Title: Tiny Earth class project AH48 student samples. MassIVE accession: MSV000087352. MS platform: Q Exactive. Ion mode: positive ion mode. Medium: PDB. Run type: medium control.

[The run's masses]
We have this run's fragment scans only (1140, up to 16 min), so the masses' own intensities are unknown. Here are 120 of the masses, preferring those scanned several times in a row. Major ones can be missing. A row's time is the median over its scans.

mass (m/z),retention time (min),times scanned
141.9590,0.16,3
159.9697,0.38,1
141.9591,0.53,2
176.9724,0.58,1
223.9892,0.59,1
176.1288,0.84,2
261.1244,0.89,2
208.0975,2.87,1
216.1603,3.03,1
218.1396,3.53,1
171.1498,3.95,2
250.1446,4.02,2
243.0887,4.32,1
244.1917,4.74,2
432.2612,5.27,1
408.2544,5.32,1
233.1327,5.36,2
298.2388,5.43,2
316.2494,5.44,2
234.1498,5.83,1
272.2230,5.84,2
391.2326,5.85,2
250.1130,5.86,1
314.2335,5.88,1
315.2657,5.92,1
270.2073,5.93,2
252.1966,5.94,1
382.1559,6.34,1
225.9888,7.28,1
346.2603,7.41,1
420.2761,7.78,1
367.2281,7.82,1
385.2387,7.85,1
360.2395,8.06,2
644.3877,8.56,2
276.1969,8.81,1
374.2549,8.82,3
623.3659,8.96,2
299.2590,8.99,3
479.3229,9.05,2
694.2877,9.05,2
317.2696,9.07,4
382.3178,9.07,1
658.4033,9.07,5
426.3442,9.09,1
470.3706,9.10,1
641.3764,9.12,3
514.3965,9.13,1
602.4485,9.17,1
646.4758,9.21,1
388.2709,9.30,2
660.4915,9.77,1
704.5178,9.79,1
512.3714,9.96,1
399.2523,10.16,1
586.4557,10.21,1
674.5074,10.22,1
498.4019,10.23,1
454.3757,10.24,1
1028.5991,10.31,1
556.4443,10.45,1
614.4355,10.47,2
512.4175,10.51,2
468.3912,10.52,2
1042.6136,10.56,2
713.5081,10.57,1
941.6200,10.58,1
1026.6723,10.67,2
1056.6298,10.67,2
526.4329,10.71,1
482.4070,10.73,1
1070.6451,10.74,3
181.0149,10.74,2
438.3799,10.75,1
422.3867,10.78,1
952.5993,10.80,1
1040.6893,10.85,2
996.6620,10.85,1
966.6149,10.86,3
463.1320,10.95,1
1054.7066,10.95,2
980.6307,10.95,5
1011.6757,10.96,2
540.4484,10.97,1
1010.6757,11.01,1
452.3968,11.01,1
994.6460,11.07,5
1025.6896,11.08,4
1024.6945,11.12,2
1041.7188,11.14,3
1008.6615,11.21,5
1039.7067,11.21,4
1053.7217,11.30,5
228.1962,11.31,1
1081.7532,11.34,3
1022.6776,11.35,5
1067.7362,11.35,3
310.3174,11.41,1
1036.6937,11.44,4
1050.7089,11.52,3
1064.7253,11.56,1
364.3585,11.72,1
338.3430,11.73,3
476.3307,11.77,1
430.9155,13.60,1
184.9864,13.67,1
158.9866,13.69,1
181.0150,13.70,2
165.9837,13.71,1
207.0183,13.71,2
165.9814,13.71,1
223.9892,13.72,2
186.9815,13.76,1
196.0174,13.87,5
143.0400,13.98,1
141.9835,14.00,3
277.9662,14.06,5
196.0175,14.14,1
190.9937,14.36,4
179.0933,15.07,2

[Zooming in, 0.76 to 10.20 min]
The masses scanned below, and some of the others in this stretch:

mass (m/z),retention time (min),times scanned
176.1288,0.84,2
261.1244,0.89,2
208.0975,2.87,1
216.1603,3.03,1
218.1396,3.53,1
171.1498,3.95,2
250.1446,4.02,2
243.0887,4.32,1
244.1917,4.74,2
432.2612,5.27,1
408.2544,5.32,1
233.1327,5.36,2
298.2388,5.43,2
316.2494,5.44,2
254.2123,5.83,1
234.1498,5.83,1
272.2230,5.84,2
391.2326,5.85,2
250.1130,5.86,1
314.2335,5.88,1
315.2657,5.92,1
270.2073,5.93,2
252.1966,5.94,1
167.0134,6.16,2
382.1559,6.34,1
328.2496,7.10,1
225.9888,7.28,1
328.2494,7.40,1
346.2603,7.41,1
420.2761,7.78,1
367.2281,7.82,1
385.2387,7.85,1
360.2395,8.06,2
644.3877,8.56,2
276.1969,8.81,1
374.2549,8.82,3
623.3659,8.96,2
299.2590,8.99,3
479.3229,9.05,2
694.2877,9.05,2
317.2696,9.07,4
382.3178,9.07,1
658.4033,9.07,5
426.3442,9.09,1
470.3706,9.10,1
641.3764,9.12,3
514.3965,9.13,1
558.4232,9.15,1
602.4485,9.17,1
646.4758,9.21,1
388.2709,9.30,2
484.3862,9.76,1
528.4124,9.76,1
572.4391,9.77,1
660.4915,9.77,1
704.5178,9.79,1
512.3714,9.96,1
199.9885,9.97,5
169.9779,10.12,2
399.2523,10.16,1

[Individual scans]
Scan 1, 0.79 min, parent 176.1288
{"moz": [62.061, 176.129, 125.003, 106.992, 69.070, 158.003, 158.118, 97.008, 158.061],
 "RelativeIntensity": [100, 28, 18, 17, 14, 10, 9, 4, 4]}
C8H18NO3+; most likely C8H17NO3 as [M+H]+. No structure assigned. (p = 0.97). Class: Organonitrogen compounds.
Peaks:
- 62.061 C2H8NO+
- 69.070 C5H9+
- 158.118 C8H16NO2+
- 176.129 precursor

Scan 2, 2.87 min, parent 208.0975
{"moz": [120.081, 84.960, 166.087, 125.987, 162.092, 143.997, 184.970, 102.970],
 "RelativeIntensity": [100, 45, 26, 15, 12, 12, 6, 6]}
C11H13NO3, seen as [M+H]+; assigned to N-acetylphenylalanine, CC(=O)NC(Cc1ccccc1)C(=O)O. (p = 0.93).
Peaks:
- 120.081 C8H10N+ phenylalanine immonium
- 162.092 C10H12NO+
- 166.087 C9H12NO2+
Candidates for C11H13NO3 [M+H]+, with the chance of each:
- N-acetylphenylalanine, CC(=O)NC(Cc1ccccc1)C(=O)O (0.93)
- other (0.07)

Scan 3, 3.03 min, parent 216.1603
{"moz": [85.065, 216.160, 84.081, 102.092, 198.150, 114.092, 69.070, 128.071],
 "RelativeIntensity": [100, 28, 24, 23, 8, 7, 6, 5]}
C11H22NO3+; most likely C11H21NO3 as [M+H]+. No structure assigned. (p = 0.98).
Peaks:
- 69.070 C5H9+
- 84.081 C5H10N+
- 85.065 C5H9O+
- 102.092 C5H12NO+
- 114.092 C6H12NO+
- 128.071 C6H10NO2+
- 198.150 C11H20NO2+
- 216.160 precursor

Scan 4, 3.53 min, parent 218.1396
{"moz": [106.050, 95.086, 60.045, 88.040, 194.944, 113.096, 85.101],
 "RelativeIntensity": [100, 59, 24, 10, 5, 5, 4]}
The ion is C10H20NO4+. (p = 1.00). Class: Carboxylic acids and derivatives.
Peaks:
- 60.045 C2H6NO+
- 88.040 C3H6NO2+
- 95.086 C7H11+
- 106.050 C3H8NO3+
- 113.096 C7H13O+

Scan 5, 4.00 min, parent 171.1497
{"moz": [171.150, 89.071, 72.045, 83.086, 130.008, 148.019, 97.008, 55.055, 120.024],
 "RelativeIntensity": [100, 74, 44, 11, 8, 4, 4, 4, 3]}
Tentatively 3-Cyclohexyl-1,1-dimethylurea, CN(C)C(=O)NC1CCCCC1 (C9H18N2O, [M+H]+). (p = 0.50).
Peaks:
- 55.055 C4H7+
- 72.045 C3H6NO+
- 83.086 C6H11+
- 89.071 C3H9N2O+
- 171.150 precursor
Candidates for C9H18N2O [M+H]+, with the chance of each:
- 3-Cyclohexyl-1,1-dimethylurea, CN(C)C(=O)NC1CCCCC1 (0.50)
- other (0.50)

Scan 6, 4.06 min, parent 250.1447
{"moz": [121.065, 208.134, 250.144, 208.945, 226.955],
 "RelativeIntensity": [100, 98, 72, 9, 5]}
The ion is C14H20NO3+. (p = 0.91).
Peaks:
- 121.065 C8H9O+
- 208.134 C12H18NO2+
- 250.144 precursor

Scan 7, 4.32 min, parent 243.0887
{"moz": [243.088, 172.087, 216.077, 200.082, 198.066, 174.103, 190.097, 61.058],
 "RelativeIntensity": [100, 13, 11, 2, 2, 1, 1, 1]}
Level 2: lumichrome | C12H10N4O2 | [M+H]+ | n1c2cc(C)c(C)cc2nc2nc(O)nc(O)c12.
Peaks:
- 172.087 C10H10N3+
- 198.066 C11H8N3O+
- 200.082 C11H10N3O+
- 216.077 C11H10N3O2+
- 243.088 precursor

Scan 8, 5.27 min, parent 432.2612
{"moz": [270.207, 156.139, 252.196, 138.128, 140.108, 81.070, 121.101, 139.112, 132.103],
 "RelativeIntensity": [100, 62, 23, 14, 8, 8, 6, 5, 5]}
Best ion formula, uncertain: C21H38NO8+. (p = 0.55).
Peaks:
- 81.070 C6H9+
- 121.101 C9H13+
- 132.103 C6H14NO2+
- 138.128 C9H16N+
- 139.112 C9H15O+
- 140.108 C8H14NO+
- 156.139 C9H18NO+
- 252.196 C15H26NO2+
- 270.207 C15H28NO3+

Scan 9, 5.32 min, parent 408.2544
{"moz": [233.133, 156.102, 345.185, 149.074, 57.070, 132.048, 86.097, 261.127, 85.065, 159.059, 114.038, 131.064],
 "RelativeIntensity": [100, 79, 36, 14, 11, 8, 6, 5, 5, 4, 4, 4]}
Candidate ion formulas, none certain: C26H34NO3+ 0.71. Top candidate: [M+H]+ of C26H33NO3. Assuming C26H34NO3+: assigned ions: 345.185 C24H25O2+, 261.127 C19H17O+, 233.133 C18H17+, 156.102 C8H14NO2+, 86.097 C5H12N+, 85.065 C5H9O+, 57.070 C4H9+.

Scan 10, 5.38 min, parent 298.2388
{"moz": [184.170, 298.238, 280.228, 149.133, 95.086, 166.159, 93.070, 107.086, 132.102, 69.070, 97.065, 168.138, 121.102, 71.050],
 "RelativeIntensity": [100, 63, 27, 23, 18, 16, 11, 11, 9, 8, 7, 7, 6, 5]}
The ion is C17H32NO3+. (p = 0.99).
Peaks:
- 69.070 C5H9+
- 71.050 C4H7O+
- 93.070 C7H9+
- 95.086 C7H11+
- 97.065 C6H9O+
- 107.086 C8H11+
- 121.102 C9H13+
- 132.102 C6H14NO2+
- 149.133 C11H17+
- 166.159 C11H20N+
- 168.138 C10H18NO+
- 184.170 C11H22NO+
- 280.228 C17H30NO2+
- 298.238 precursor

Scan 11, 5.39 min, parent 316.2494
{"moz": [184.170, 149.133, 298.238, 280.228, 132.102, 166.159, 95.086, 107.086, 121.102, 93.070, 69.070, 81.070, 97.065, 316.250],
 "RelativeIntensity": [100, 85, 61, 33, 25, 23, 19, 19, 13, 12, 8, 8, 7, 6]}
The ion is C17H34NO4+. (p = 0.99).
Peaks:
- 69.070 C5H9+
- 81.070 C6H9+
- 93.070 C7H9+
- 95.086 C7H11+
- 97.065 C6H9O+
- 107.086 C8H11+
- 121.102 C9H13+
- 132.102 C6H14NO2+
- 149.133 C11H17+
- 166.159 C11H20N+
- 184.170 C11H22NO+
- 280.228 C17H30NO2+
- 298.238 C17H32NO3+
- 316.250 precursor

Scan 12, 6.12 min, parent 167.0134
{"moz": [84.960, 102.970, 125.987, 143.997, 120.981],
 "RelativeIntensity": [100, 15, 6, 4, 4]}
Reads as inorganic or metal-containing ion. (p = 0.80)

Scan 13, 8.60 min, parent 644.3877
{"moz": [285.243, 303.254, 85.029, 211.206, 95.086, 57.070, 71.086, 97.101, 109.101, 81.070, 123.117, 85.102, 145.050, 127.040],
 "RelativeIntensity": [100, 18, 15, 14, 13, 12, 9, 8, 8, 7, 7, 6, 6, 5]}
Best ion formula, uncertain: C29H58NO14+.
Peaks:
- 57.070 C4H9+
- 71.086 C5H11+
- 81.070 C6H9+
- 85.029 C4H5O2+
- 85.102 C6H13+
- 95.086 C7H11+
- 97.101 C7H13+
- 109.101 C8H13+
- 123.117 C9H15+
- 127.040 C6H7O3+
- 145.050 C6H9O4+
- 211.206 C14H27O+
- 285.243 C17H33O3+
- 303.254 C17H35O4+

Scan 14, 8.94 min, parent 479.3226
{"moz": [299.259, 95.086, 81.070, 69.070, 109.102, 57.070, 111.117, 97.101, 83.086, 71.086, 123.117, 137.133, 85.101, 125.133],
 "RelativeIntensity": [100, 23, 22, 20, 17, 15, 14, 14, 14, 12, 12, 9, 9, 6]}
Likely the lipid MGMG 15:0 (C24H46O9, [M+H]+). (p = 0.70).
Peaks:
- 57.070 C4H9+
- 69.070 C5H9+
- 71.086 C5H11+
- 81.070 C6H9+
- 83.086 C6H11+
- 85.101 C6H13+
- 95.086 C7H11+
- 97.101 C7H13+
- 109.102 C8H13+
- 111.117 C8H15+
- 123.117 C9H15+
- 125.133 C9H17+
- 137.133 C10H17+
- 299.259 C18H35O3+

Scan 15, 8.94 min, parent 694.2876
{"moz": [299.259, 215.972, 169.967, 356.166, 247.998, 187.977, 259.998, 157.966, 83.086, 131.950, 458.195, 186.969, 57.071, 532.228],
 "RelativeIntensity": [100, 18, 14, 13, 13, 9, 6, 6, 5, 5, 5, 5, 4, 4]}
Not annotated.

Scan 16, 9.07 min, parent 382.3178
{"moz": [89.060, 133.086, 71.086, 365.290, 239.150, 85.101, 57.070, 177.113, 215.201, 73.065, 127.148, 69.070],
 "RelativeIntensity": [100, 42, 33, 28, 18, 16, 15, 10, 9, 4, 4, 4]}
Tentatively 3,6,9,12,15-Pentaoxatetracosan-1-ol, CCCCCCCCCOCCOCCOCCOCCOCCO or a related isomer (C19H40O6, [M+NH4]+). (p = 0.51). Class: Organooxygen compounds.
Peaks:
- 57.070 C4H9+
- 71.086 C5H11+
- 85.101 C6H13+
- 89.060 C4H9O2+
- 133.086 C6H13O3+
- 177.113 C8H17O4+
- 239.150 C10H23O6+
- 365.290 C19H41O6+
Candidates for C19H40O6 [M+NH4]+, with the chance of each:
- 3,6,9,12,15-Pentaoxatetracosan-1-ol, CCCCCCCCCOCCOCCOCCOCCOCCO (0.37)
- CCC(C)CCCCCOCCOCCOCCOCCOCCO (0.07)
- CCCCCCC(C)COCCOCCOCCOCCOCCO (0.07)
- CCCC(C)CCCCOCCOCCOCCOCCOCCO (0.05)
- CCCCCC(C)CCOCCOCCOCCOCCOCCO (0.05)
- other (0.39)

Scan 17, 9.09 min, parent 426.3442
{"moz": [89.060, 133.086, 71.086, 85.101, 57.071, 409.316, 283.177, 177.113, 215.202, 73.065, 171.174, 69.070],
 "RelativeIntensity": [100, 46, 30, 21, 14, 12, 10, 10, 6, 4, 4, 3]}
Tentatively CCCCCCCCCOCCOCCOCCOCCOCCOCCO or a related isomer (C21H44O7, [M+NH4]+). (p = 0.51). Class: Organooxygen compounds.
Peaks:
- 57.071 C4H9+
- 71.086 C5H11+
- 73.065 C4H9O+
- 85.101 C6H13+
- 89.060 C4H9O2+
- 133.086 C6H13O3+
- 177.113 C8H17O4+
- 215.202 C13H27O2+
- 409.316 C21H45O7+
Candidates for C21H44O7 [M+NH4]+, with the chance of each:
- CCCCCCCCCOCCOCCOCCOCCOCCOCCO (0.37)
- CC(C)CCCCCCOCCOCCOCCOCCOCCOCCO (in silico) (0.04)
- other (0.59)

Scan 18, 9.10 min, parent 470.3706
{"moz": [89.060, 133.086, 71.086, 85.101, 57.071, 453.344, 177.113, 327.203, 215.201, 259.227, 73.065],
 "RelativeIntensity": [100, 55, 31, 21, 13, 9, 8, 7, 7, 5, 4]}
Tentatively CCCCCCCCCOCCOCCOCCOCCOCCOCCOCCO or a related isomer (C23H48O8, [M+NH4]+). (p = 0.52). Class: Organooxygen compounds.
Peaks:
- 57.071 C4H9+
- 71.086 C5H11+
- 85.101 C6H13+
- 89.060 C4H9O2+
- 133.086 C6H13O3+
- 177.113 C8H17O4+
- 215.201 C13H27O2+
- 327.203 C14H31O8+
- 453.344 C23H49O8+
Candidates for C23H48O8 [M+NH4]+, with the chance of each:
- CCCCCCCCCOCCOCCOCCOCCOCCOCCOCCO (0.41)
- CCC(C)CCCCCOCCOCCOCCOCCOCCOCCOCCO (in silico) (0.03)
- CC(C)CCCCCCOCCOCCOCCOCCOCCOCCOCCO (in silico) (0.03)
- other (0.53)

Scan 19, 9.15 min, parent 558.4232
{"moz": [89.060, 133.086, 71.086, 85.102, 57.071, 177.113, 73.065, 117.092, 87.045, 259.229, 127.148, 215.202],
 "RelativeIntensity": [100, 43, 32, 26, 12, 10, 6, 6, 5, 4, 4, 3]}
Tentatively CCCCCCCCCOCCOCCOCCOCCOCCOCCOCCOCCOCCO (C27H56O10, [M+NH4]+). (p = 0.55). Class: Organooxygen compounds.
Peaks:
- 57.071 C4H9+
- 71.086 C5H11+
- 73.065 C4H9O+
- 85.102 C6H13+
- 87.045 C4H7O2+
- 89.060 C4H9O2+
- 117.092 C6H13O2+
- 133.086 C6H13O3+
- 177.113 C8H17O4+
Candidates for C27H56O10 [M+NH4]+, with the chance of each:
- CCCCCCCCCOCCOCCOCCOCCOCCOCCOCCOCCOCCO (0.55)
- other (0.45)

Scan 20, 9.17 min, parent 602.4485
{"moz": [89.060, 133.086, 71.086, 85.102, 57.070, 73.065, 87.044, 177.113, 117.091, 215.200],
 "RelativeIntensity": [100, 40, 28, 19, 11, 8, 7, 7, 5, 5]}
Tentatively CCCCCCCCCOCCOCCOCCOCCOCCOCCOCCOCCOCCOCCO (C29H60O11, [M+NH4]+). (p = 0.60).
Peaks:
- 57.070 C4H9+
- 71.086 C5H11+
- 73.065 C4H9O+
- 85.102 C6H13+
- 87.044 C4H7O2+
- 89.060 C4H9O2+
- 117.091 C6H13O2+
- 133.086 C6H13O3+
- 177.113 C8H17O4+
- 215.200 C13H27O2+
Candidates for C29H60O11 [M+NH4]+, with the chance of each:
- CCCCCCCCCOCCOCCOCCOCCOCCOCCOCCOCCOCCOCCO (0.60)
- other (0.40)

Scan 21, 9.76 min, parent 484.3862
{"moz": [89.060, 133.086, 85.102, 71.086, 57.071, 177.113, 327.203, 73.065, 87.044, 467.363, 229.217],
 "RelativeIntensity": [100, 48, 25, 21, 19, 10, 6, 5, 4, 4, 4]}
Tentatively CCCCCCCCCCOCCOCCOCCOCCOCCOCCOCCO or a related isomer (C24H50O8, [M+NH4]+). (p = 0.68). Class: Organooxygen compounds.
Peaks:
- 57.071 C4H9+
- 71.086 C5H11+
- 73.065 C4H9O+
- 85.102 C6H13+
- 87.044 C4H7O2+
- 89.060 C4H9O2+
- 133.086 C6H13O3+
- 177.113 C8H17O4+
- 327.203 C14H31O8+

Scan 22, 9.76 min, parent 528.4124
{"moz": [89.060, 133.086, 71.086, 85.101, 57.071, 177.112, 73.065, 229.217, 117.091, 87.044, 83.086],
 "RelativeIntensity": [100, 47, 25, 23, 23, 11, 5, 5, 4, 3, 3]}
Likely CCCCCCCCCCOCCOCCOCCOCCOCCOCCOCCOCCO or a close isomer (C26H54O9, [M+NH4]+). (p = 0.71).
Peaks:
- 57.071 C4H9+
- 71.086 C5H11+
- 73.065 C4H9O+
- 85.101 C6H13+
- 89.060 C4H9O2+
- 133.086 C6H13O3+
- 177.112 C8H17O4+
- 229.217 C14H29O2+

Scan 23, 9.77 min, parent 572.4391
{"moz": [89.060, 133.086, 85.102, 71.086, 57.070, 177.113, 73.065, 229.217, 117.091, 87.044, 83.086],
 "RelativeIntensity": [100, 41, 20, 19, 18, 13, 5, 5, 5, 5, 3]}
Tentatively CCCCCCCCCCOCCOCCOCCOCCOCCOCCOCCOCCOCCO or a related isomer (C28H58O10, [M+NH4]+). (p = 0.54). Class: Organooxygen compounds.
Peaks:
- 57.070 C4H9+
- 71.086 C5H11+
- 73.065 C4H9O+
- 85.102 C6H13+
- 87.044 C4H7O2+
- 89.060 C4H9O2+
- 117.091 C6H13O2+
- 133.086 C6H13O3+
- 177.113 C8H17O4+
- 229.217 C14H29O2+

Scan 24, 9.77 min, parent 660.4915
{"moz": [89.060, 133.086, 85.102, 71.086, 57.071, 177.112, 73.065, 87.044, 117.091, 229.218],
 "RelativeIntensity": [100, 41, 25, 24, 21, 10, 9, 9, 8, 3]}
Tentatively CCCCCCCCCCOCCOCCOCCOCCOCCOCCOCCOCCOCCOCCOCCO or a related isomer (C32H66O12, [M+NH4]+). (p = 0.61). Class: Organooxygen compounds.
Peaks:
- 57.071 C4H9+
- 71.086 C5H11+
- 73.065 C4H9O+
- 85.102 C6H13+
- 87.044 C4H7O2+
- 89.060 C4H9O2+
- 117.091 C6H13O2+
- 133.086 C6H13O3+
- 177.112 C8H17O4+

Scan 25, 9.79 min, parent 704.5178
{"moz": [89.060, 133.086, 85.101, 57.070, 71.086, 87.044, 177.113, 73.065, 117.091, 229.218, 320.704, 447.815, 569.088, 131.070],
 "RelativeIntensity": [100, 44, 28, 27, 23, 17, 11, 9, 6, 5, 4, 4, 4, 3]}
Tentatively CCCCCCCCCCOCCOCCOCCOCCOCCOCCOCCOCCOCCOCCOCCOCCO or a related isomer (C34H70O13, [M+NH4]+). (p = 0.58). Class: Organooxygen compounds.
Peaks:
- 57.070 C4H9+
- 71.086 C5H11+
- 73.065 C4H9O+
- 85.101 C6H13+
- 87.044 C4H7O2+
- 89.060 C4H9O2+
- 117.091 C6H13O2+
- 133.086 C6H13O3+
- 177.113 C8H17O4+

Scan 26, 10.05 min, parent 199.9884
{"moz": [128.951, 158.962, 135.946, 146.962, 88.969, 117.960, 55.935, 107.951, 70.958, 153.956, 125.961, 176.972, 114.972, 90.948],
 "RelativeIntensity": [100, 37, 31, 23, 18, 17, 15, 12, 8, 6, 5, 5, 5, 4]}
Reads as inorganic or metal-containing ion. (p = 0.80)

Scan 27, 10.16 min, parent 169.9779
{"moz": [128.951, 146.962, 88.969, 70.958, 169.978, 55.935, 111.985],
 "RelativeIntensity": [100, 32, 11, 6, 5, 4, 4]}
Reads as inorganic or metal-containing ion. (p = 0.80)

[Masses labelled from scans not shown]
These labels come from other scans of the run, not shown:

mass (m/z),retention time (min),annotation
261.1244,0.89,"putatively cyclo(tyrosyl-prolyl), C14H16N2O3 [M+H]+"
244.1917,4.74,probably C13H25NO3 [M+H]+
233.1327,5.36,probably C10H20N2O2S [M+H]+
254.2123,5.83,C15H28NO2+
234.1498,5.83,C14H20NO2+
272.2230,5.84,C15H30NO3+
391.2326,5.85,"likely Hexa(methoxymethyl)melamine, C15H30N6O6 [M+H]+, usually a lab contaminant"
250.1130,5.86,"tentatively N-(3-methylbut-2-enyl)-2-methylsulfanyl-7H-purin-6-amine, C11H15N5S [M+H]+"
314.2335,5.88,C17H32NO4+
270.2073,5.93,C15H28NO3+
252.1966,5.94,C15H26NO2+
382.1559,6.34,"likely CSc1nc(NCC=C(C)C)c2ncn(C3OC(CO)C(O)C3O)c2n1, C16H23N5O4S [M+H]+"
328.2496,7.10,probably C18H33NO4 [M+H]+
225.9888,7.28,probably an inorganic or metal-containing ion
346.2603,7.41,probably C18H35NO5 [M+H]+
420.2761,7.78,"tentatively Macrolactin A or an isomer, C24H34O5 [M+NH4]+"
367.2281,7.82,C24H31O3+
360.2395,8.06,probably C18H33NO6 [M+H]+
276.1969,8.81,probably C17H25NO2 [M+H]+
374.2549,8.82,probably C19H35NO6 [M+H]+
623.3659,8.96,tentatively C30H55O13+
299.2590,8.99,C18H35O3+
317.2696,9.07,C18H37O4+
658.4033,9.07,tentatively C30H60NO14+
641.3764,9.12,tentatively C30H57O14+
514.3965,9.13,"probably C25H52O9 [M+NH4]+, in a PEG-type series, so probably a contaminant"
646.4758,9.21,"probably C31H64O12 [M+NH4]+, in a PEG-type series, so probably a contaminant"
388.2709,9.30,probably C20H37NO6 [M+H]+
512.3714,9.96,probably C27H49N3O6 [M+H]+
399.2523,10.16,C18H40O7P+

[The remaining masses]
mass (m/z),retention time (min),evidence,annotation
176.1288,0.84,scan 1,probably C8H17NO3 [M+H]+
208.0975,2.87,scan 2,"N-acetylphenylalanine, C11H13NO3 [M+H]+"
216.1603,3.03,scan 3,probably C11H21NO3 [M+H]+
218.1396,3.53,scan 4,C10H20NO4+
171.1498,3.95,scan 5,"tentatively 3-Cyclohexyl-1,1-dimethylurea, C9H18N2O [M+H]+"
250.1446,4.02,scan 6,C14H20NO3+
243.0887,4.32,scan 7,"putatively lumichrome, C12H10N4O2 [M+H]+"
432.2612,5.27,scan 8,tentatively C21H38NO8+
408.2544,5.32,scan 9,unknown
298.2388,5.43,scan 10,C17H32NO3+
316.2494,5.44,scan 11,C17H34NO4+
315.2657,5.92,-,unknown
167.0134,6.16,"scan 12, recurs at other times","probably an inorganic or metal-containing ion (perhaps background, or a peak's tail)"
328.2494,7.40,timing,probably [M+H-H2O]+ of the molecule that gives 346.2603 (C18H35NO5)
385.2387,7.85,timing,probably [M+H-H2O]+ of the molecule that gives 420.2761 (tentatively Macrolactin A or an isomer)
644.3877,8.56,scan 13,tentatively C29H58NO14+
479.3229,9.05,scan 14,"likely MGMG 15:0, C24H46O9 [M+H]+"
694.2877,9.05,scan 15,unknown
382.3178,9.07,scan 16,"tentatively 3,6,9,12,15-Pentaoxatetracosan-1-ol or an isomer, C19H40O6 [M+NH4]+, usually a lab contaminant"
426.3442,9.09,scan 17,"tentatively CCCCCCCCCOCCOCCOCCOCCOCCOCCO or an isomer, C21H44O7 [M+NH4]+, usually a lab contaminant"
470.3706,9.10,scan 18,"tentatively CCCCCCCCCOCCOCCOCCOCCOCCOCCOCCO or an isomer, C23H48O8 [M+NH4]+, usually a lab contaminant"
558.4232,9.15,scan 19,"tentatively CCCCCCCCCOCCOCCOCCOCCOCCOCCOCCOCCOCCO, C27H56O10 [M+NH4]+, usually a lab contaminant"
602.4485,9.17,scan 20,"tentatively CCCCCCCCCOCCOCCOCCOCCOCCOCCOCCOCCOCCOCCO, C29H60O11 [M+NH4]+, usually a lab contaminant"
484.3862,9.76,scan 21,"tentatively CCCCCCCCCCOCCOCCOCCOCCOCCOCCOCCO or an isomer, C24H50O8 [M+NH4]+, usually a lab contaminant"
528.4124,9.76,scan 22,"likely CCCCCCCCCCOCCOCCOCCOCCOCCOCCOCCOCCO or an isomer, C26H54O9 [M+NH4]+, usually a lab contaminant"
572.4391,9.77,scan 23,"tentatively CCCCCCCCCCOCCOCCOCCOCCOCCOCCOCCOCCOCCO or an isomer, C28H58O10 [M+NH4]+, usually a lab contaminant"
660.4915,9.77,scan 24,"tentatively CCCCCCCCCCOCCOCCOCCOCCOCCOCCOCCOCCOCCOCCOCCO or an isomer, C32H66O12 [M+NH4]+, usually a lab contaminant"
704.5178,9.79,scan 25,"tentatively CCCCCCCCCCOCCOCCOCCOCCOCCOCCOCCOCCOCCOCCOCCOCCO or an isomer, C34H70O13 [M+NH4]+, usually a lab contaminant"
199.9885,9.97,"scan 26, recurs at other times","probably an inorganic or metal-containing ion (perhaps background, or a peak's tail)"
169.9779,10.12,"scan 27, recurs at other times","probably an inorganic or metal-containing ion (perhaps background, or a peak's tail)"

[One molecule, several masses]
- At 7.41 min, 2 masses probably come from one molecule, C18H35NO5: 346.2603 [M+H]+ and 328.2494 [M+H-H2O]+.
- At 7.78 min, 2 masses probably come from one molecule, tentatively Macrolactin A or an isomer (C24H34O5): 420.2761 [M+NH4]+ and 385.2387 [M+H-H2O]+.